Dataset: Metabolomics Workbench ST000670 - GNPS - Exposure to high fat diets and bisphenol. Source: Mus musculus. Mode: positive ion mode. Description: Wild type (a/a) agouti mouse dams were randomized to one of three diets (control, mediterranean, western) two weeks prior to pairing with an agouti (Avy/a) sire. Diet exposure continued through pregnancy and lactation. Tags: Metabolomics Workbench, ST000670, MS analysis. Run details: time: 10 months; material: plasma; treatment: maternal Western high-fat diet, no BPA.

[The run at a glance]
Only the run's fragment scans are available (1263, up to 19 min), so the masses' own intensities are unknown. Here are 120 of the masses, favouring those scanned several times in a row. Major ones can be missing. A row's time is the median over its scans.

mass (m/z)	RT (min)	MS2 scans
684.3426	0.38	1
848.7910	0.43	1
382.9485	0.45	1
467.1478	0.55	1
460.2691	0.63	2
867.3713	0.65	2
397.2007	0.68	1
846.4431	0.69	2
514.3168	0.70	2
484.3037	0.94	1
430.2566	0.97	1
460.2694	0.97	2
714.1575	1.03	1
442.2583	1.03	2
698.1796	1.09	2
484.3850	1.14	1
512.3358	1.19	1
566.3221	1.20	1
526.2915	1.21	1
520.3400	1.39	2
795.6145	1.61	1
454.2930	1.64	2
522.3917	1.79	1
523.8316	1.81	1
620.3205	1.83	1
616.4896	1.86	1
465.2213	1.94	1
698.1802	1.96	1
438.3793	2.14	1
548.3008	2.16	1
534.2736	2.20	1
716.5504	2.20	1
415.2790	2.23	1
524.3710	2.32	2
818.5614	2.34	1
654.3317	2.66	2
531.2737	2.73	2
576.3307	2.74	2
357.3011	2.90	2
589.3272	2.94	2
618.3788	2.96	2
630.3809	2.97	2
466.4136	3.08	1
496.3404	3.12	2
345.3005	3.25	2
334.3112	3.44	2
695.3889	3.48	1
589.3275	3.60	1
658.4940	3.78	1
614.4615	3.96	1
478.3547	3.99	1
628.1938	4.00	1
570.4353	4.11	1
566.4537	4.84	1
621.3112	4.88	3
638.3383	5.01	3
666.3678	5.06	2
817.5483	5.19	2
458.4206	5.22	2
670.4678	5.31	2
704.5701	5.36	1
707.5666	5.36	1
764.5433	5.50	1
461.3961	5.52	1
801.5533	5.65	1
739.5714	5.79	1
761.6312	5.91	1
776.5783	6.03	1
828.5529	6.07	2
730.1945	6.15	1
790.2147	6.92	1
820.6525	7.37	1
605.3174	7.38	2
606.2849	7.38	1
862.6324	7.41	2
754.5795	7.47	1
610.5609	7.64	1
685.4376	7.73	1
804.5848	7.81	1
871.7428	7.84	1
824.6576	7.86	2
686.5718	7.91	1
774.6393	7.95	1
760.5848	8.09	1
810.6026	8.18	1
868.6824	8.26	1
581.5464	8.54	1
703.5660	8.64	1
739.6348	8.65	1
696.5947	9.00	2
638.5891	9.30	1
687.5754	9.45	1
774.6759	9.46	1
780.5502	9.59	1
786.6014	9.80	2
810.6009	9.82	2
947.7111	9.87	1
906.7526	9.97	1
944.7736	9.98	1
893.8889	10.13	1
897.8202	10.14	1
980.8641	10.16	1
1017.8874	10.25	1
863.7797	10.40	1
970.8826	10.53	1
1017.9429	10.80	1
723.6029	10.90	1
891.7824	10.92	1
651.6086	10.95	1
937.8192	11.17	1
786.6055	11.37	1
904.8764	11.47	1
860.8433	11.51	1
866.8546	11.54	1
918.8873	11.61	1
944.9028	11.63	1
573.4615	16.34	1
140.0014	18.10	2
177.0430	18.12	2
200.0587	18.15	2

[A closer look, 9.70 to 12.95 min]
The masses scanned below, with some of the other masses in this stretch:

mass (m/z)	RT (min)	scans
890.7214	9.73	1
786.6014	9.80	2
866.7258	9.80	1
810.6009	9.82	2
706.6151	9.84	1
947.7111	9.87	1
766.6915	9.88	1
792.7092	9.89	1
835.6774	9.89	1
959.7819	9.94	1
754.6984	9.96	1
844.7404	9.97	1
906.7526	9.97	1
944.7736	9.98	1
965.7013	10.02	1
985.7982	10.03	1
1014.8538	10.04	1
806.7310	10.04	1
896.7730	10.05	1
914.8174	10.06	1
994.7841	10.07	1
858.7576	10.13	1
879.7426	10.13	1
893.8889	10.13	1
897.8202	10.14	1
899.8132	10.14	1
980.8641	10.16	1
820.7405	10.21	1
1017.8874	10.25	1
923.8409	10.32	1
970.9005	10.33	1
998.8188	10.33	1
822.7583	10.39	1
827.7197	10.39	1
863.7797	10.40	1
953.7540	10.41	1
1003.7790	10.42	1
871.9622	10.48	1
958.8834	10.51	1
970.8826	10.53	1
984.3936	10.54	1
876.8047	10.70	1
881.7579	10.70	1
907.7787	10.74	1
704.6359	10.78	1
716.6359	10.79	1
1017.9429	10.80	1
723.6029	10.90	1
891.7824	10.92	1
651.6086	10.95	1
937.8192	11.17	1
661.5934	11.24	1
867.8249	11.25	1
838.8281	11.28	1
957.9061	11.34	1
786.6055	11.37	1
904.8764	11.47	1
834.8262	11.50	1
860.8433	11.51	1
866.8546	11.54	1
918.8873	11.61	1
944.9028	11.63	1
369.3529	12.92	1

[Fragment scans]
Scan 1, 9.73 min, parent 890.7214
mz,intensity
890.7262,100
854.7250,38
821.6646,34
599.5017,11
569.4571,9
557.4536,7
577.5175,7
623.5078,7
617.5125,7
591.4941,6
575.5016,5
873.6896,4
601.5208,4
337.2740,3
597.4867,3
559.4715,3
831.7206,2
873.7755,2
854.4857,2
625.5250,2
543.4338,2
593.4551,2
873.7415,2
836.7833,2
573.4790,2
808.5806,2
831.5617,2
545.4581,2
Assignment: Best ion formula, uncertain: C57H96NO6+. Class: Glycerolipids.
Assigned peaks:
  890.7262 C57H96NO6+ (precursor)
  873.6896 C57H93O6+ (loss of NH3)
  831.7206 C56H95O4+ (loss of CHNO2)
  821.6646 C53H89O6+ (loss of C4H7N)
  623.5078 C41H67O4+
  617.5125 C39H69O5+
  601.5208 C39H69O4+
  599.5017 C39H67O4+
  597.4867 C39H65O4+
  593.4551 C39H61O4+
  591.4941 C37H67O5+
  577.5175 C37H69O4+
  575.5016 C37H67O4+
  569.4571 C37H61O4+
  559.4715 C36H63O4+
  557.4536 C36H61O4+
  545.4581 C35H61O4+
  337.2740 C21H37O3+

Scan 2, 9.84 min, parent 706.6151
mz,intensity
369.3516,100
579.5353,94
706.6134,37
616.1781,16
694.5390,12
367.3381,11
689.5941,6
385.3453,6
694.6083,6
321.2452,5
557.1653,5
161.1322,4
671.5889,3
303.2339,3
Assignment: Ion formula C47H80NO3+; adduct and structure open. Class: Steroids and steroid derivatives.
Assigned peaks:
  706.6134 C47H80NO3+ (precursor)
  385.3453 C27H45O+
  369.3516 C27H45+
  367.3381 C27H43+

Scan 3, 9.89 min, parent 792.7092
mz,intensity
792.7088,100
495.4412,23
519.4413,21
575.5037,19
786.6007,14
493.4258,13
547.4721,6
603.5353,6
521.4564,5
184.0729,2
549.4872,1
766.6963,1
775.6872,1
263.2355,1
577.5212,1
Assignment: Lipid: TG 46:2 (C49H90O6, [M+NH4]+).
Assigned peaks:
  792.7088 C49H94NO6+ (precursor)
  775.6872 C49H91O6+ (loss of NH3)
  766.6963 C47H92NO6+ (loss of C2H2)
  603.5353 C39H71O4+
  575.5037 C37H67O4+
  549.4872 C35H65O4+
  547.4721 C35H63O4+
  521.4564 C33H61O4+
  519.4413 C33H59O4+
  495.4412 C31H59O4+
  493.4258 C31H57O4+

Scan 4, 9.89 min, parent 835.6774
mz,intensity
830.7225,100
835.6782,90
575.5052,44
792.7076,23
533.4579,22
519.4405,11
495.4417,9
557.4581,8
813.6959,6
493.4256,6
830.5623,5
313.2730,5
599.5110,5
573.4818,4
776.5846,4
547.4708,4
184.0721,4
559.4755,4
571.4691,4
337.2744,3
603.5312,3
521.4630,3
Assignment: Ion formula C52H92NaO6+; adduct and structure open. Another ion of the same compound would help confirm this.

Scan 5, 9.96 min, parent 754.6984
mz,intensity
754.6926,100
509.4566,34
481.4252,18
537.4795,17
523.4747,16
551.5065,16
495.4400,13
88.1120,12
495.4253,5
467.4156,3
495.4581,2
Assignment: Ion formula C46H92NO6+; adduct and structure open. Class: Glycerolipids.
Assigned peaks:
  754.6926 C46H92NO6+ (precursor)
  551.5065 C35H67O4+
  523.4747 C33H63O4+
  509.4566 C32H61O4+
  495.4400 C31H59O4+
  481.4252 C30H57O4+

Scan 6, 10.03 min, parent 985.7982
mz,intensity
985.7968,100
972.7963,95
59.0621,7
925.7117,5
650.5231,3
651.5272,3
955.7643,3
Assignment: Ion formula C63H105N2O6+; adduct and structure open. Another ion of the same compound would help confirm this.

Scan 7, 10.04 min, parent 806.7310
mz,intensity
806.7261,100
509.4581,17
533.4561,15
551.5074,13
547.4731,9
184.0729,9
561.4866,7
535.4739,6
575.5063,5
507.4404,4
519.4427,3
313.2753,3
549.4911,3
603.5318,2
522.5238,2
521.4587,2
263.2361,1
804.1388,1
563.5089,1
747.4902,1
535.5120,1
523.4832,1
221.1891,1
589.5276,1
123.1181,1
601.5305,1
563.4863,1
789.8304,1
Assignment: [M+NH4]+ of C50H92O6. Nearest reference: TG 47:2; the fit is partial. Only the total of carbons and double bonds is known.
Assigned peaks:
  806.7261 C50H96NO6+ (precursor)
  603.5318 C39H71O4+
  575.5063 C37H67O4+
  561.4866 C36H65O4+
  551.5074 C35H67O4+
  549.4911 C35H65O4+
  547.4731 C35H63O4+
  535.4739 C34H63O4+
  533.4561 C34H61O4+
  521.4587 C33H61O4+
  519.4427 C33H59O4+
  509.4581 C32H61O4+
  507.4404 C32H59O4+
  313.2753 C19H37O3+
  263.2361 C18H31O+
  221.1891 C15H25O+

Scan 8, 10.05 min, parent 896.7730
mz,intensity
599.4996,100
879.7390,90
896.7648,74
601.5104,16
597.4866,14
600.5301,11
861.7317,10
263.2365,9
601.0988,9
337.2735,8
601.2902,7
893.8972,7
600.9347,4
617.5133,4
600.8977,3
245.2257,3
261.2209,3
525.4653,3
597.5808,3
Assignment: Level 3: TG 54:6 | C57H98O6 | [M+NH4]+.
Assigned peaks:
  896.7648 C57H102NO6+ (precursor)
  879.7390 C57H99O6+ (loss of NH3)
  861.7317 C57H97O5+ (loss of H2O + NH3)
  599.4996 C39H67O4+
  597.4866 C39H65O4+
  337.2735 C21H37O3+
  263.2365 C18H31O+

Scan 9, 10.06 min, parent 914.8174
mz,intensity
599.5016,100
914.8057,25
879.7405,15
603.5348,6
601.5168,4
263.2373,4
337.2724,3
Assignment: Ion C58H108NO6+, likely [M+NH4]+ of C58H104O6; structure open. Class: Glycerolipids.
Assigned peaks:
  603.5348 C39H71O4+
  601.5168 C39H69O4+
  599.5016 C39H67O4+

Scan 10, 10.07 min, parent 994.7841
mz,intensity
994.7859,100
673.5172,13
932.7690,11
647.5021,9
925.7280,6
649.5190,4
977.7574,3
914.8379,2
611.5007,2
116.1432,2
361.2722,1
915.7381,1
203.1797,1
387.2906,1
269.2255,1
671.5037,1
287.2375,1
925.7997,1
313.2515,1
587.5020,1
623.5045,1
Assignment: Ion formula C65H104NO6+; adduct and structure open. Class: Glycerolipids.
Assigned peaks:
  994.7859 C65H104NO6+ (precursor)
  977.7574 C65H101O6+ (loss of NH3)
  925.7280 C61H97O6+ (loss of C4H7N)
  915.7381 C60H99O6+ (loss of C5H5N)
  673.5172 C45H69O4+
  671.5037 C45H67O4+
  649.5190 C43H69O4+
  647.5021 C43H67O4+
  623.5045 C41H67O4+
  611.5007 C40H67O4+
  587.5020 C38H67O4+
  387.2906 C25H39O3+
  361.2722 C23H37O3+
  313.2515 C22H33O+
  287.2375 C20H31O+
  269.2255 C20H29+
  203.1797 C15H23+

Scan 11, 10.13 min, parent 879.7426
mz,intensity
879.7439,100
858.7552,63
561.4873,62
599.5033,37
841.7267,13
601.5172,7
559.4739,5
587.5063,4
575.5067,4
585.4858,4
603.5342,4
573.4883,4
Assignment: Appears at about the same time as scan 8, and the two masses fit one molecule, C57H98O6, as [M+NH4]+ there and [M+H]+ here. The ion is then C57H99O6+.
Assigned peaks:
  879.7439 C57H99O6+ (precursor)
  841.7267 C54H97O6+ (loss of C3H2)
  603.5342 C39H71O4+
  601.5172 C39H69O4+
  599.5033 C39H67O4+
  587.5063 C38H67O4+
  585.4858 C38H65O4+
  575.5067 C37H67O4+
  573.4883 C37H65O4+
  561.4873 C36H65O4+
  559.4739 C36H63O4+

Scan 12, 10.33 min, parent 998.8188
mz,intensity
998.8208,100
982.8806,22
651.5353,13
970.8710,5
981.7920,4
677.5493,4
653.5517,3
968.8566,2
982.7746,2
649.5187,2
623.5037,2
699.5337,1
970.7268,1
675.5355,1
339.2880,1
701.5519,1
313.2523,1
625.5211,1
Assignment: Level 3: TG 62:11 | C65H104O6 | [M+NH4]+.
Assigned peaks:
  998.8208 C65H108NO6+ (precursor)
  981.7920 C65H105O6+ (loss of NH3)
  699.5337 C47H71O4+
  677.5493 C45H73O4+
  675.5355 C45H71O4+
  653.5517 C43H73O4+
  651.5353 C43H71O4+
  649.5187 C43H69O4+
  623.5037 C41H67O4+

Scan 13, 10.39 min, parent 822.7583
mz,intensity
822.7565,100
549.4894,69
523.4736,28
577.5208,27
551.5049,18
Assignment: Level 3: TG 48:1 | C51H96O6 | [M+NH4]+.
Assigned peaks:
  822.7565 C51H100NO6+ (precursor)
  577.5208 C37H69O4+
  551.5049 C35H67O4+
  549.4894 C35H65O4+
  523.4736 C33H63O4+

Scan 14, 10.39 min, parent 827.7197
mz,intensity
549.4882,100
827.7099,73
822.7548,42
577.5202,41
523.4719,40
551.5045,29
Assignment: Elutes with scan 13, and the two masses fit one molecule, C51H96O6, as [M+NH4]+ there and [M+Na]+ here. That would make the ion C51H96NaO6+.

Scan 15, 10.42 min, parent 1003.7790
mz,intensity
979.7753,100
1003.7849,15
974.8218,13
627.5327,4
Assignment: Best ion formula, uncertain: C65H104NaO6+.

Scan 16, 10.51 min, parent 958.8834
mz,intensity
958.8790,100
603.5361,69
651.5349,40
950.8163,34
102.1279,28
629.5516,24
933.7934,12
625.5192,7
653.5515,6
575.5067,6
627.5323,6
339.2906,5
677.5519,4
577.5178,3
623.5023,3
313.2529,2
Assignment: Ion formula C61H116NO6+; adduct and structure open. Class: Glycerolipids.
Assigned peaks:
  958.8790 C61H116NO6+ (precursor)
  629.5516 C41H73O4+
  603.5361 C39H71O4+
  577.5178 C37H69O4+
  575.5067 C37H67O4+
  339.2906 C21H39O3+

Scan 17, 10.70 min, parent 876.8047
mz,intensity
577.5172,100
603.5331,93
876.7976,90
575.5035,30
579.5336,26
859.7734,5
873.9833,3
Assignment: [M+NH4]+ of TG 52:2, C55H102O6 (rule-based lipid annotation).
Assigned peaks:
  876.7976 C55H106NO6+ (precursor)
  859.7734 C55H103O6+ (loss of NH3)
  603.5331 C39H71O4+
  579.5336 C37H71O4+
  577.5172 C37H69O4+
  575.5035 C37H67O4+

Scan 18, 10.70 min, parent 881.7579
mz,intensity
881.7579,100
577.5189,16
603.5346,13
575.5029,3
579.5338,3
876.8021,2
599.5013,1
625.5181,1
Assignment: Appears at about the same time as scan 17, and together they fit one molecule, C55H102O6, as [M+NH4]+ there and [M+Na]+ here. That would make the ion C55H102NaO6+.
Assigned peaks:
  881.7579 C55H102NaO6+ (precursor)
  625.5181 C39H70NaO4+

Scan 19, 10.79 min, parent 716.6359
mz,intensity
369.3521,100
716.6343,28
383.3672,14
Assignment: [M+NH4]+ of CE 22:5, C49H78O2 (rule-based lipid annotation).
Assigned peaks:
  716.6343 C49H82NO2+ (precursor)
  383.3672 C28H47+
  369.3521 C27H45+

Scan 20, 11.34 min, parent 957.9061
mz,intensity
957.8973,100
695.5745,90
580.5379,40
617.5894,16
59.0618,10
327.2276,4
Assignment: Best ion formula, uncertain: C61H117N2O5+. Another ion of the same compound would help confirm this.

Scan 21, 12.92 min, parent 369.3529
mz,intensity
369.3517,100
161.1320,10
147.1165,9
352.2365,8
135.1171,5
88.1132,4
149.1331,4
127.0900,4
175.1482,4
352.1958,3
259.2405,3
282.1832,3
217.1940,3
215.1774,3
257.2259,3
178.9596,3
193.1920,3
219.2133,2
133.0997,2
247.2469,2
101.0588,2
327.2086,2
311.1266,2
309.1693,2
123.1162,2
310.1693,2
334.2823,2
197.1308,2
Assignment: Ion formula C27H45+; adduct and structure open.

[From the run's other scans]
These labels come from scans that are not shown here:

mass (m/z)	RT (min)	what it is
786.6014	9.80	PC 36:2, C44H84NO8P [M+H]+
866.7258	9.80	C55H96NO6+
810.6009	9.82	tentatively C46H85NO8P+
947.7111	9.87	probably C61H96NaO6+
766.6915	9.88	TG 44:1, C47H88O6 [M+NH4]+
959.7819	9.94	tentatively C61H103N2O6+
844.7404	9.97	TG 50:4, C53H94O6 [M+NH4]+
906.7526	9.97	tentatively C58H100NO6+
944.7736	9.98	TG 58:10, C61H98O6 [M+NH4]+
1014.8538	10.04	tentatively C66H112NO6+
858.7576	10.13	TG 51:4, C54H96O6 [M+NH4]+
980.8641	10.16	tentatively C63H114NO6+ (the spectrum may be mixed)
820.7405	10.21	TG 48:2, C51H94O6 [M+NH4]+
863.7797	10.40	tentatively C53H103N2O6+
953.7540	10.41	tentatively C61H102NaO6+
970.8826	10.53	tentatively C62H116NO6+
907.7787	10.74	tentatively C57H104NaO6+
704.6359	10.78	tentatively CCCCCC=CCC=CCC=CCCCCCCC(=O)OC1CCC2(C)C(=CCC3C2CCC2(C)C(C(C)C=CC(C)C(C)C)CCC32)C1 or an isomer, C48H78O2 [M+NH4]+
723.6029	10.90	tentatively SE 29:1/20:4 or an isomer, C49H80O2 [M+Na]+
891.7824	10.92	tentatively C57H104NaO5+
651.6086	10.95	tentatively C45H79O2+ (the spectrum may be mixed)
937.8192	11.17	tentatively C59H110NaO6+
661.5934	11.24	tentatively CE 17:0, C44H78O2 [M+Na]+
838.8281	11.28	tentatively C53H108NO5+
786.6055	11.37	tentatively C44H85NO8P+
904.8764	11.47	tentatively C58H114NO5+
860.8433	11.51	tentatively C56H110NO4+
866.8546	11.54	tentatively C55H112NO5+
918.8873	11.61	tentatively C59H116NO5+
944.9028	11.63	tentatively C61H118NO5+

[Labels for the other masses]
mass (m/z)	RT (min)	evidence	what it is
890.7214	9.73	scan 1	tentatively C57H96NO6+
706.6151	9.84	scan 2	C47H80NO3+
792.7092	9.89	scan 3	TG 46:2, C49H90O6 [M+NH4]+
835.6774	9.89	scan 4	probably C52H92NaO6+
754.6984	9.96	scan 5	C46H92NO6+
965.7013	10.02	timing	probably [M+K]+ of the molecule that gives 944.7736 (TG 58:10)
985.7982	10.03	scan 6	probably C63H105N2O6+
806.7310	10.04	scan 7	tentatively TG 47:2 or an isomer, C50H92O6 [M+NH4]+
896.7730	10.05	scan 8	TG 54:6, C57H98O6 [M+NH4]+
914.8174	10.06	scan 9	probably C58H104O6 [M+NH4]+
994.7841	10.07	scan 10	C65H104NO6+
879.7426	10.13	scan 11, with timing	probably [M+H]+ of the molecule that gives 896.7730 (TG 54:6)
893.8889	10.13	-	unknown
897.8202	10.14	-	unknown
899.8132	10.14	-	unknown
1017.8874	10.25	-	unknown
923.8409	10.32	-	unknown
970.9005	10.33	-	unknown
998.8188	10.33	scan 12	TG 62:11, C65H104O6 [M+NH4]+
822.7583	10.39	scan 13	TG 48:1, C51H96O6 [M+NH4]+
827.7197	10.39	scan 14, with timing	probably [M+Na]+ of the molecule that gives 822.7583 (TG 48:1)
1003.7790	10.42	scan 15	tentatively C65H104NaO6+
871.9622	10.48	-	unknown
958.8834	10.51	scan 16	C61H116NO6+
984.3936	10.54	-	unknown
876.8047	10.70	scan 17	TG 52:2, C55H102O6 [M+NH4]+
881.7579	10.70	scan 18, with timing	probably [M+Na]+ of the molecule that gives 876.8047 (TG 52:2)
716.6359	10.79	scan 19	CE 22:5, C49H78O2 [M+NH4]+
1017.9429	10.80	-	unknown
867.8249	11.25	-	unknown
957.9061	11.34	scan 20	tentatively C61H117N2O5+
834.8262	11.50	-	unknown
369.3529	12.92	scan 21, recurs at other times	probably C27H45+ (perhaps background, or a peak's tail)

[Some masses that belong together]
- At 9.98 min, 2 masses probably come from one molecule, TG 58:10 (C61H98O6): 944.7736 [M+NH4]+ and 965.7013 [M+K]+.
- At 10.05 min, 2 masses probably come from one molecule, TG 54:6 (C57H98O6): 896.7730 [M+NH4]+ and 879.7426 [M+H]+.
- At 10.39 min, 2 masses probably come from one molecule, TG 48:1 (C51H96O6): 822.7583 [M+NH4]+ and 827.7197 [M+Na]+.
- At 10.70 min, 2 masses probably come from one molecule, TG 52:2 (C55H102O6): 876.8047 [M+NH4]+ and 881.7579 [M+Na]+.